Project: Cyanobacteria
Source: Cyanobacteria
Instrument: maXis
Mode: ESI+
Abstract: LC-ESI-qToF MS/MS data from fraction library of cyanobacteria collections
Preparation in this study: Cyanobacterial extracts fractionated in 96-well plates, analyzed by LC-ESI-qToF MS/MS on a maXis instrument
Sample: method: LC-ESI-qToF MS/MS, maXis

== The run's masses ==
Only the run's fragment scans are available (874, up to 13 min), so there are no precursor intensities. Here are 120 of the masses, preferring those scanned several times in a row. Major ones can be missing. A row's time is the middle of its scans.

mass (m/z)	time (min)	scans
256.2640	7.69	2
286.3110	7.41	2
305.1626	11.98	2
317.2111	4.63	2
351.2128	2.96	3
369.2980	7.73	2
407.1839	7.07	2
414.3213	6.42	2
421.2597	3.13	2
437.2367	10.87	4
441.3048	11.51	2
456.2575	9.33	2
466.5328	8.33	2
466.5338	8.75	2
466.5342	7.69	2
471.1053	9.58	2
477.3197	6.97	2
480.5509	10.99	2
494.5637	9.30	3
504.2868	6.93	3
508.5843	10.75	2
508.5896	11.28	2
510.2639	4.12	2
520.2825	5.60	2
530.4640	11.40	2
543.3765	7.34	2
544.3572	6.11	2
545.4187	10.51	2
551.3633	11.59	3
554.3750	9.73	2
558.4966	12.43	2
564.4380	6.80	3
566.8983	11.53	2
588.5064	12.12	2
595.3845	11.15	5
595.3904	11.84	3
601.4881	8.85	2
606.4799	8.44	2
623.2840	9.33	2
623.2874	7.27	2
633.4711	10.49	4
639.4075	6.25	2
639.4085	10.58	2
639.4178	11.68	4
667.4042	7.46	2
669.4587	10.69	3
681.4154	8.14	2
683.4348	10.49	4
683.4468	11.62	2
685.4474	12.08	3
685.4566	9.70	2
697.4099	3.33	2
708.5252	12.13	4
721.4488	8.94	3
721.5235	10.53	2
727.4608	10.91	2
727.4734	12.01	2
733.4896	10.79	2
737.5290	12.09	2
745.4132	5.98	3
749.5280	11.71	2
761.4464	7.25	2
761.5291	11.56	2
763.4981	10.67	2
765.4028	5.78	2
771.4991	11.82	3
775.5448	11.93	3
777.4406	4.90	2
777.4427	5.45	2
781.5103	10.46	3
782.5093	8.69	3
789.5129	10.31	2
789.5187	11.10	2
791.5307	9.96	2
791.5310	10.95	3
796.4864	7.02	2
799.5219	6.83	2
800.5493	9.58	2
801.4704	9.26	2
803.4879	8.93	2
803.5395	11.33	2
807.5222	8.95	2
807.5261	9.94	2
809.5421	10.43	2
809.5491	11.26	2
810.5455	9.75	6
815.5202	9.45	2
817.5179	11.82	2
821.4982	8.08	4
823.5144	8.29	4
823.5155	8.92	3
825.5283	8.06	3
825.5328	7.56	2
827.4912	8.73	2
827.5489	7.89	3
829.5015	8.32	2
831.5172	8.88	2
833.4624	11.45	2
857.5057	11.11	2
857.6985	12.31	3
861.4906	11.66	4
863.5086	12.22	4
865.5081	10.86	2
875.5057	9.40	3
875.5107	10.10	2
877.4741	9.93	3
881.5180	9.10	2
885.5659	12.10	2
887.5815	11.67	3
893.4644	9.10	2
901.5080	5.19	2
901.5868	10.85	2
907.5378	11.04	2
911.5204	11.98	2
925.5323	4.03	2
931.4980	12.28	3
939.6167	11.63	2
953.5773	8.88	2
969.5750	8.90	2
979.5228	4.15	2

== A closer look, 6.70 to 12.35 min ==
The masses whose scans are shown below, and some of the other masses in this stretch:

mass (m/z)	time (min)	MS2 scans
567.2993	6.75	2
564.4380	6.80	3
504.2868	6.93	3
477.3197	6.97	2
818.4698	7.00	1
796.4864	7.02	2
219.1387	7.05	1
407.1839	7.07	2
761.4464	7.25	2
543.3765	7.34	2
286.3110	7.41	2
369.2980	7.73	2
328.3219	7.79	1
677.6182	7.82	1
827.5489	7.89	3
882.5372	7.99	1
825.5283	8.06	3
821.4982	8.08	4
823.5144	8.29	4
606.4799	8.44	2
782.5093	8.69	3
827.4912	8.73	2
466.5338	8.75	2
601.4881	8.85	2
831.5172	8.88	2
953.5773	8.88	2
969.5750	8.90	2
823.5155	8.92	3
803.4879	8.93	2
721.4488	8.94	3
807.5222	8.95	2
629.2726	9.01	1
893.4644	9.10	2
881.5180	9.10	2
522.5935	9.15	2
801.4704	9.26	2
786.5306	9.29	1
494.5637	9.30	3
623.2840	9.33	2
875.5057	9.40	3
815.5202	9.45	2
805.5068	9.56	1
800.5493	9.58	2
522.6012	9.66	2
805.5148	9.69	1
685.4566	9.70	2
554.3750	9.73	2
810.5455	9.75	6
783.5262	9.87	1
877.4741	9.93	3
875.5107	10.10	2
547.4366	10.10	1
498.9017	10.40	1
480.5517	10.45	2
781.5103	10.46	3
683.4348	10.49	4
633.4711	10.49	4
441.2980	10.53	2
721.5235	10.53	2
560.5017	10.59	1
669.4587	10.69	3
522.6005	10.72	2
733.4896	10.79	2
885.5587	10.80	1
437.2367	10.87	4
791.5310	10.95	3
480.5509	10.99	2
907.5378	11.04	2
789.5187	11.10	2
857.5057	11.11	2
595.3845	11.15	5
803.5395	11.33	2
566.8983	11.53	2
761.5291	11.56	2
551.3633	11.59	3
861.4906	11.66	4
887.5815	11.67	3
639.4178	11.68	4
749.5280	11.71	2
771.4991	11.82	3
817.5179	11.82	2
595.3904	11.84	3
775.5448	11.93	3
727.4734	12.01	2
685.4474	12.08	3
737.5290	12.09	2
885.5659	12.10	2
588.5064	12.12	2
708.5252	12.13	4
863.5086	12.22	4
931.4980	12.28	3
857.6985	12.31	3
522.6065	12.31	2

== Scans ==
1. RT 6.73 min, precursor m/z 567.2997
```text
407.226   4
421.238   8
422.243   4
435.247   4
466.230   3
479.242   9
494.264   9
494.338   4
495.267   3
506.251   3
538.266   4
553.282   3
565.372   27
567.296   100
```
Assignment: Likely formula C34H38N4O4 ([M+H]+, ion C34H39N4O4+). This scan alone may not settle the call. Confidence 0.77.

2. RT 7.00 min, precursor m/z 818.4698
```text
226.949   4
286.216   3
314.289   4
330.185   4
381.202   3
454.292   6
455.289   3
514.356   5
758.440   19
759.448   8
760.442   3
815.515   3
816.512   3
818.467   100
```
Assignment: Tentative composition C43H65N5NaO9+. This ion alone may not settle the call. Confidence 0.72.

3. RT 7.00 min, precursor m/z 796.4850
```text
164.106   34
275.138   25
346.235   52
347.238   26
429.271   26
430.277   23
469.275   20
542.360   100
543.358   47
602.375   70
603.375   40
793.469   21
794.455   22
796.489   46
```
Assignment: Likely formula C43H65N5O9 ([M+H]+, ion C43H66N5O9+). Confidence 0.74.
Ranked candidates for C43H65N5O9 [M+H]+:
  Deoxy-Majusculamide D, CCCCC(C)CC(C)C(=O)N(C)C(Cc1ccc(OC)cc1)C(=O)NC(C(=O)N(C)C(C(=O)N1CCCC1C(=O)N1C(=O)C=CC1C)C(C)C)C(C)OC(C)=O, p=34%
  other, p=66%

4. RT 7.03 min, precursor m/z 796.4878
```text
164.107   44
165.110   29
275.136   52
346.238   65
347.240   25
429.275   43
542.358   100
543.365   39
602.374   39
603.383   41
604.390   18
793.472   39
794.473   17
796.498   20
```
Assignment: Likely formula C43H65N5O9 ([M+H]+, ion C43H66N5O9+). Confidence 0.74.
Ranked candidates for C43H65N5O9 [M+H]+:
  Deoxy-Majusculamide D, CCCCC(C)CC(C)C(=O)N(C)C(Cc1ccc(OC)cc1)C(=O)NC(C(=O)N(C)C(C(=O)N1CCCC1C(=O)N1C(=O)C=CC1C)C(C)C)C(C)OC(C)=O, p=38%
  other, p=62%

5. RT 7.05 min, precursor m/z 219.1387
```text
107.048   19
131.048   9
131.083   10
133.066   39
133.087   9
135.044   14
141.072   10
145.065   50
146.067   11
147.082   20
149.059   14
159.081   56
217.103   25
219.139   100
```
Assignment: Tentative composition C14H19O2+. Confidence 0.90.

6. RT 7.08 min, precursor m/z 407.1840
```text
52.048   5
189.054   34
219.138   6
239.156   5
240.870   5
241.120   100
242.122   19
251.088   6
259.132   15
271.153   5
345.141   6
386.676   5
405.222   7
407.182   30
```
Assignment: Likely formula C23H28O5 ([M+Na]+, ion C23H28NaO5+). Confidence 0.73.

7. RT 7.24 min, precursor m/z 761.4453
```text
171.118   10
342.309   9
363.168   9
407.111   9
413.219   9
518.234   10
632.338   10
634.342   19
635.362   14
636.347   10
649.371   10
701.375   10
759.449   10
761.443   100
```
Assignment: Tentative composition C41H62N4NaO8+. This ion alone may not settle the call. Confidence 0.67.

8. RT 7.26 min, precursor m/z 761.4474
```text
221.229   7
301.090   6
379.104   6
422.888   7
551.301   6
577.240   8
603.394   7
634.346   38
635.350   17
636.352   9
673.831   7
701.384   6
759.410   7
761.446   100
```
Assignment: Tentative composition C41H62N4NaO8+. This ion alone may not settle the call. Confidence 0.72.

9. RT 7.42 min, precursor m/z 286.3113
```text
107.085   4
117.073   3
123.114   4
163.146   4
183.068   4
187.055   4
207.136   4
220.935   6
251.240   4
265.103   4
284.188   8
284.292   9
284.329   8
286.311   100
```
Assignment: Tentative composition C18H40NO+. This scan alone may not settle the call.

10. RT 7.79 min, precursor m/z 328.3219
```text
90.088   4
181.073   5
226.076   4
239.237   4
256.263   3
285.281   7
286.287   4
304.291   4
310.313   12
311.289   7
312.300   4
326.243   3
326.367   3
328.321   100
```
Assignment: [M+H]+ of C20H41NO2; a weak lead is NAE 18:0, CCCCCCCCCCCCCCCCCC(=O)NCCO or something close to it. Confidence 0.61.

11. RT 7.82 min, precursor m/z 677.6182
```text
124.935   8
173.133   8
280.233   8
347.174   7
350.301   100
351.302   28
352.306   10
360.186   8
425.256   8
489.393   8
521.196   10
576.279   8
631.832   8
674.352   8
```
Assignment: Comes out with scan 10, and the two masses fit one molecule, C20H41NO2, as [M+H]+ there and [2M+Na]+ here. [2M+Na]+ of C20H41NO2; a weak lead is NAE 18:0, CCCCCCCCCCCCCCCCCC(=O)NCCO or something close to it. This ion alone may not settle the call. Confidence 0.57.

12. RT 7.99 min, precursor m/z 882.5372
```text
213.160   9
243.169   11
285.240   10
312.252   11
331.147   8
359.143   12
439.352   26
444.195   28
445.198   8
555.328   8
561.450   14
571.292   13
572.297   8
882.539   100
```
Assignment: [M+H]+ of C48H75N5O8S; probably Apratoxin D, CCC(C)C1C(=O)N2CCCC2C(=O)OC(C(C)CC(C)(C)C)CC(C)CC(O)C(C)C2=NC(C=C(C)C(=O)NC(Cc3ccc(OC)cc3)C(=O)N(C)C(C)C(=O)N1C)CS2 or a near isomer. Confidence 0.71.

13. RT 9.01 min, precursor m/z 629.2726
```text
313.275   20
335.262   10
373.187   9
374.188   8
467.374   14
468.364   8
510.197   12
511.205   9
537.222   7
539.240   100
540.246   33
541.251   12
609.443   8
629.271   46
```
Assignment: Tentative composition C36H38N4NaO5+. This scan alone may not settle the call. Confidence 0.69.

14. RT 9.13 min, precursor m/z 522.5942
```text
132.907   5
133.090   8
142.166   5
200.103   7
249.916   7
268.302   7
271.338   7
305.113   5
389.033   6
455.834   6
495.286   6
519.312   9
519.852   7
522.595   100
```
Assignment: Tentative composition C36H76N+. This scan alone may not settle the call.

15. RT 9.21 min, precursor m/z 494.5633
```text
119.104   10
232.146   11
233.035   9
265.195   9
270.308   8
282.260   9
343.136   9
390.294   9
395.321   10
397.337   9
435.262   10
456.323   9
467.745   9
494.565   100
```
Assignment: Tentative composition C34H72N+. This scan alone may not settle the call.

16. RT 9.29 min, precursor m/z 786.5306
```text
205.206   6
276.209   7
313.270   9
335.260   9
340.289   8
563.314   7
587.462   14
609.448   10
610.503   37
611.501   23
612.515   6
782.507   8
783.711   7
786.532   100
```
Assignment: Tentative composition C42H77NO10P+. Confidence 0.57.

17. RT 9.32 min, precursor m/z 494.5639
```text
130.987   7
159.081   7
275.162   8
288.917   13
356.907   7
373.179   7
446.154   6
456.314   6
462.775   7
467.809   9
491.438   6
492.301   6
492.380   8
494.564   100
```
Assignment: Tentative composition C34H72N+. This scan alone may not settle the call.

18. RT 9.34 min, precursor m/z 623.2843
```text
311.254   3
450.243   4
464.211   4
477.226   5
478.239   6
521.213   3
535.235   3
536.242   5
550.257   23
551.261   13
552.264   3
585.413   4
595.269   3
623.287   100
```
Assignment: Likely formula C36H38N4O6 ([M+H]+, ion C36H39N4O6+). This scan alone may not settle the call. Confidence 0.75.

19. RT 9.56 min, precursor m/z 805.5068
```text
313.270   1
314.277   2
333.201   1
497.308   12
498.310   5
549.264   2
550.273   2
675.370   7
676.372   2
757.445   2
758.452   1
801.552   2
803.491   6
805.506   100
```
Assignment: Likely formula C43H74O12 ([M+Na]+, ion C43H74NaO12+). This scan alone may not settle the call. Confidence 0.70.

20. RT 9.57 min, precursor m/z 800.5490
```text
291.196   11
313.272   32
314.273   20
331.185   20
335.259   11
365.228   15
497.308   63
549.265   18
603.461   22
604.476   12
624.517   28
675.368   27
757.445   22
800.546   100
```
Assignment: Appears at about the same time as scan 19, and the two masses fit one molecule, C43H74O12, as [M+Na]+ there and [M+NH4]+ here. So this ion is probably C43H78NO12+.

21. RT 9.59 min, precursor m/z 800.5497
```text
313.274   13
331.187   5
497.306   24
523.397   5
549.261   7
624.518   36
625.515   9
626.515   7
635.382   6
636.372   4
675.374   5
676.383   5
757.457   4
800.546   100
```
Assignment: Appears at about the same time as scan 19, and the two masses fit one molecule, C43H74O12, as [M+Na]+ there and [M+NH4]+ here. So this ion is probably C43H78NO12+.

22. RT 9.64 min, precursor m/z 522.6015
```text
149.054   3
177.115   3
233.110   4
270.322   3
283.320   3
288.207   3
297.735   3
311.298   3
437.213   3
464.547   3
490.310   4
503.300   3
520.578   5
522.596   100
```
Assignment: Tentative composition C36H76N+. This scan alone may not settle the call.

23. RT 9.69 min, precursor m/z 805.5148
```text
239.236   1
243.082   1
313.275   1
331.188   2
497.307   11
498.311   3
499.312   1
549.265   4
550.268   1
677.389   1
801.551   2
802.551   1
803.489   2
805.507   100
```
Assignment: Tentative composition C43H74NaO12+. This scan alone may not settle the call. Confidence 0.73.

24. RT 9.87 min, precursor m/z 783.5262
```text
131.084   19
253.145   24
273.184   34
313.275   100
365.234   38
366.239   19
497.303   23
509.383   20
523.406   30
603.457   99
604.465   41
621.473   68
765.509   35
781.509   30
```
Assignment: Tentative composition C43H75O12+. This ion alone may not settle the call. Confidence 0.65.

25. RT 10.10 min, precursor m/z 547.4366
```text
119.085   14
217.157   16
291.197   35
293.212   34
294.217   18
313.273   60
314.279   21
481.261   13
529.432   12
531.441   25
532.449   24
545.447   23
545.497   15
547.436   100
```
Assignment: Tentative composition C34H59O5+.

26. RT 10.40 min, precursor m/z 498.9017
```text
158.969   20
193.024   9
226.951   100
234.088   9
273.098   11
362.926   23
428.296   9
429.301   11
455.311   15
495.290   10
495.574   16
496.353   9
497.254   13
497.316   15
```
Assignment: Likely salt cluster ion. This scan alone may not settle the call. Confidence 0.66.

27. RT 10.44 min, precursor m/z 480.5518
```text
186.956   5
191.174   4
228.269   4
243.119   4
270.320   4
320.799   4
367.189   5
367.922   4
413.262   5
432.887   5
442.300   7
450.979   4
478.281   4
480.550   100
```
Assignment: Tentative composition C33H70N+. This scan alone may not settle the call.

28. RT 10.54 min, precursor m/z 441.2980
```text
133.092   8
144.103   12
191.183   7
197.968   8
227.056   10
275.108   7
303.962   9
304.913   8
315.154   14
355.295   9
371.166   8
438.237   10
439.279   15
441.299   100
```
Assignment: Tentative composition C26H42NaO4+. This scan alone may not settle the call.

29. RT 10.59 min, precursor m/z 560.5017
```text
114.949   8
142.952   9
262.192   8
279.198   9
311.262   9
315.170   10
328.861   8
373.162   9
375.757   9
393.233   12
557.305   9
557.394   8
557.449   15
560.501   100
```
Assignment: Tentative composition C34H67NNaO3+. This ion alone may not settle the call.

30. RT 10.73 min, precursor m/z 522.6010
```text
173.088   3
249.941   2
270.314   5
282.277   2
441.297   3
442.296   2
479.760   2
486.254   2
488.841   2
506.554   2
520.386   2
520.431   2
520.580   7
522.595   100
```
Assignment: Tentative composition C36H76N+. This scan alone may not settle the call.

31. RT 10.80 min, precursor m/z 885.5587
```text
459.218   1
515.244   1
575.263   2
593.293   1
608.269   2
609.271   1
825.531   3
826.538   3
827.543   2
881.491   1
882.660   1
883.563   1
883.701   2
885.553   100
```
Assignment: Tentative composition C55H73N4O6+. This ion alone may not settle the call. Confidence 0.60.

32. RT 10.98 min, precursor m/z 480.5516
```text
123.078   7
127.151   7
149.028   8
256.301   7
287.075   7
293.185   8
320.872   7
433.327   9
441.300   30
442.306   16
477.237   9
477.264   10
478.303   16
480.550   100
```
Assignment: Tentative composition C33H70N+. This scan alone may not settle the call.

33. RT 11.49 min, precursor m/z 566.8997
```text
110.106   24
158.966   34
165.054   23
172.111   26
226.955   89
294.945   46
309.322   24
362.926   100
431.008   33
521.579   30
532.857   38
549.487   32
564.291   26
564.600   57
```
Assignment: Likely inorganic or metal-containing ion. This scan alone may not settle the call. Confidence 0.62.

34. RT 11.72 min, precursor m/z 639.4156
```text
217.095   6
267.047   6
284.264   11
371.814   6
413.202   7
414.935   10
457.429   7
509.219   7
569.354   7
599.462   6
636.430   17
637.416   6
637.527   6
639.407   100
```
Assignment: Tentative composition C33H60NaO10+. This scan alone may not settle the call.

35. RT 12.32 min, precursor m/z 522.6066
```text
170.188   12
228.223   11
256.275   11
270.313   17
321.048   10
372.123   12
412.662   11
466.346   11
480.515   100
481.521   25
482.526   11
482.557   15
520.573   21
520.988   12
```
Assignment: Likely inorganic or metal-containing ion. This scan alone may not settle the call. Confidence 0.66.

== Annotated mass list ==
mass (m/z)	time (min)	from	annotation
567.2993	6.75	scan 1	probably C34H38N4O4 [M+H]+
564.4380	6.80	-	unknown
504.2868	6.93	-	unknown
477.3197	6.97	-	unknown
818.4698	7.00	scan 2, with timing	probably [M+Na]+ of the molecule that gives 796.4864 (C43H65N5O9)
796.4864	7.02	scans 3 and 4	probably C43H65N5O9 [M+H]+
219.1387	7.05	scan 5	tentatively C14H19O2+
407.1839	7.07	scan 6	probably C23H28O5 [M+Na]+
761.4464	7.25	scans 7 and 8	tentatively C41H62N4NaO8+
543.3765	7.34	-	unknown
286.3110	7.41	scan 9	tentatively C18H40NO+
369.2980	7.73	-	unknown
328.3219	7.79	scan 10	tentatively NAE 18:0 or an isomer, C20H41NO2 [M+H]+
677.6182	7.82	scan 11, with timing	probably [2M+Na]+ of the molecule that gives 328.3219 (tentatively NAE 18:0 or an isomer)
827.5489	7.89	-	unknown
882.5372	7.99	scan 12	likely Apratoxin D or an isomer, C48H75N5O8S [M+H]+
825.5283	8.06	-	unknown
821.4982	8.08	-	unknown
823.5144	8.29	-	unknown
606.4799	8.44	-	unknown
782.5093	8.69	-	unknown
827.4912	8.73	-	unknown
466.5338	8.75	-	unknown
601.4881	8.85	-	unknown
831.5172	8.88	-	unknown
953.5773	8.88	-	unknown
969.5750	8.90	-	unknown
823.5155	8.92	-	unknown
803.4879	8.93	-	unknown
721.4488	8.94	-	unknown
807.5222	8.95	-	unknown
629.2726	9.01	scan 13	tentatively C36H38N4NaO5+
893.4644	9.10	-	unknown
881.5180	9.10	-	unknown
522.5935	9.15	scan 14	tentatively C36H76N+
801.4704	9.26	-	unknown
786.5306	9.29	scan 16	tentatively C42H77NO10P+
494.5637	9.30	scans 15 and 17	tentatively C34H72N+
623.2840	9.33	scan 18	probably C36H38N4O6 [M+H]+
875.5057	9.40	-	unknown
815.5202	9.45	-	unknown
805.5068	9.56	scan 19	probably C43H74O12 [M+Na]+
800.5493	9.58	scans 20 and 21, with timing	probably [M+NH4]+ of the molecule that gives 805.5068 (C43H74O12)
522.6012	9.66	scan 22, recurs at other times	tentatively C36H76N+ (perhaps background, or a peak's tail)
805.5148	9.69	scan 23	tentatively C43H74NaO12+
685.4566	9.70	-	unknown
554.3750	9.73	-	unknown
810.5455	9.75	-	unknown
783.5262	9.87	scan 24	tentatively C43H75O12+
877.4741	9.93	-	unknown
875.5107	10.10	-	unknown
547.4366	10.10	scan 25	tentatively C34H59O5+
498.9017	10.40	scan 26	probably a salt cluster ion
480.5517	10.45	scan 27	tentatively C33H70N+
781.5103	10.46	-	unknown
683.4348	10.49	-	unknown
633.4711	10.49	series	likely a PEG-type polymer or detergent, in a series with steps of C2H4O
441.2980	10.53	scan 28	tentatively C26H42NaO4+
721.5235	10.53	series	likely a PEG-type polymer or detergent, in a series with steps of C2H4O
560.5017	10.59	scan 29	tentatively C34H67NNaO3+
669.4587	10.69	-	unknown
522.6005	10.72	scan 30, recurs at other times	tentatively C36H76N+ (perhaps background, or a peak's tail)
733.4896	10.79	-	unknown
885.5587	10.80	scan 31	tentatively C55H73N4O6+
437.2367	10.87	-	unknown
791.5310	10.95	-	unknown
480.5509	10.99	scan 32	tentatively C33H70N+
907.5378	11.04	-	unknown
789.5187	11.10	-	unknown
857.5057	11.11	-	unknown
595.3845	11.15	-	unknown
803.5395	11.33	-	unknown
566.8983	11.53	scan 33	probably an inorganic or metal-containing ion
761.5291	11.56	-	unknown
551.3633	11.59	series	likely a PEG-type polymer or detergent, in a series with steps of C2H4O
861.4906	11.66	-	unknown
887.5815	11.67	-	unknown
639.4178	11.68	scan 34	tentatively C33H60NaO10+, in a PEG-type series, so probably a contaminant
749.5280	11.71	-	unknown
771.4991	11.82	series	likely a PEG-type polymer or detergent, in a series with steps of C2H4O
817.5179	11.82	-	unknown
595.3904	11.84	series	likely a PEG-type polymer or detergent, in a series with steps of C2H4O
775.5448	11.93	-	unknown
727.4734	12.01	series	likely a PEG-type polymer or detergent, in a series with steps of C2H4O
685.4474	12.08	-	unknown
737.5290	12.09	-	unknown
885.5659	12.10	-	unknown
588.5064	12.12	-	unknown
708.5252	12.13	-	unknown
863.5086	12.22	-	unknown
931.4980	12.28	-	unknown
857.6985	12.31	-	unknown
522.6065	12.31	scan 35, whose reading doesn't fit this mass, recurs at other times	unknown (perhaps background, or a peak's tail)

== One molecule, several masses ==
- At 7.02 min, 2 masses probably come from one molecule, C43H65N5O9: 796.4864 [M+H]+ and 818.4698 [M+Na]+.
- At 7.79 min, 2 masses probably come from one molecule, tentatively NAE 18:0 or an isomer (C20H41NO2): 328.3219 [M+H]+ and 677.6182 [2M+Na]+.
- At 9.56 min, 2 masses probably come from one molecule, C43H74O12: 805.5068 [M+Na]+ and 800.5493 [M+NH4]+.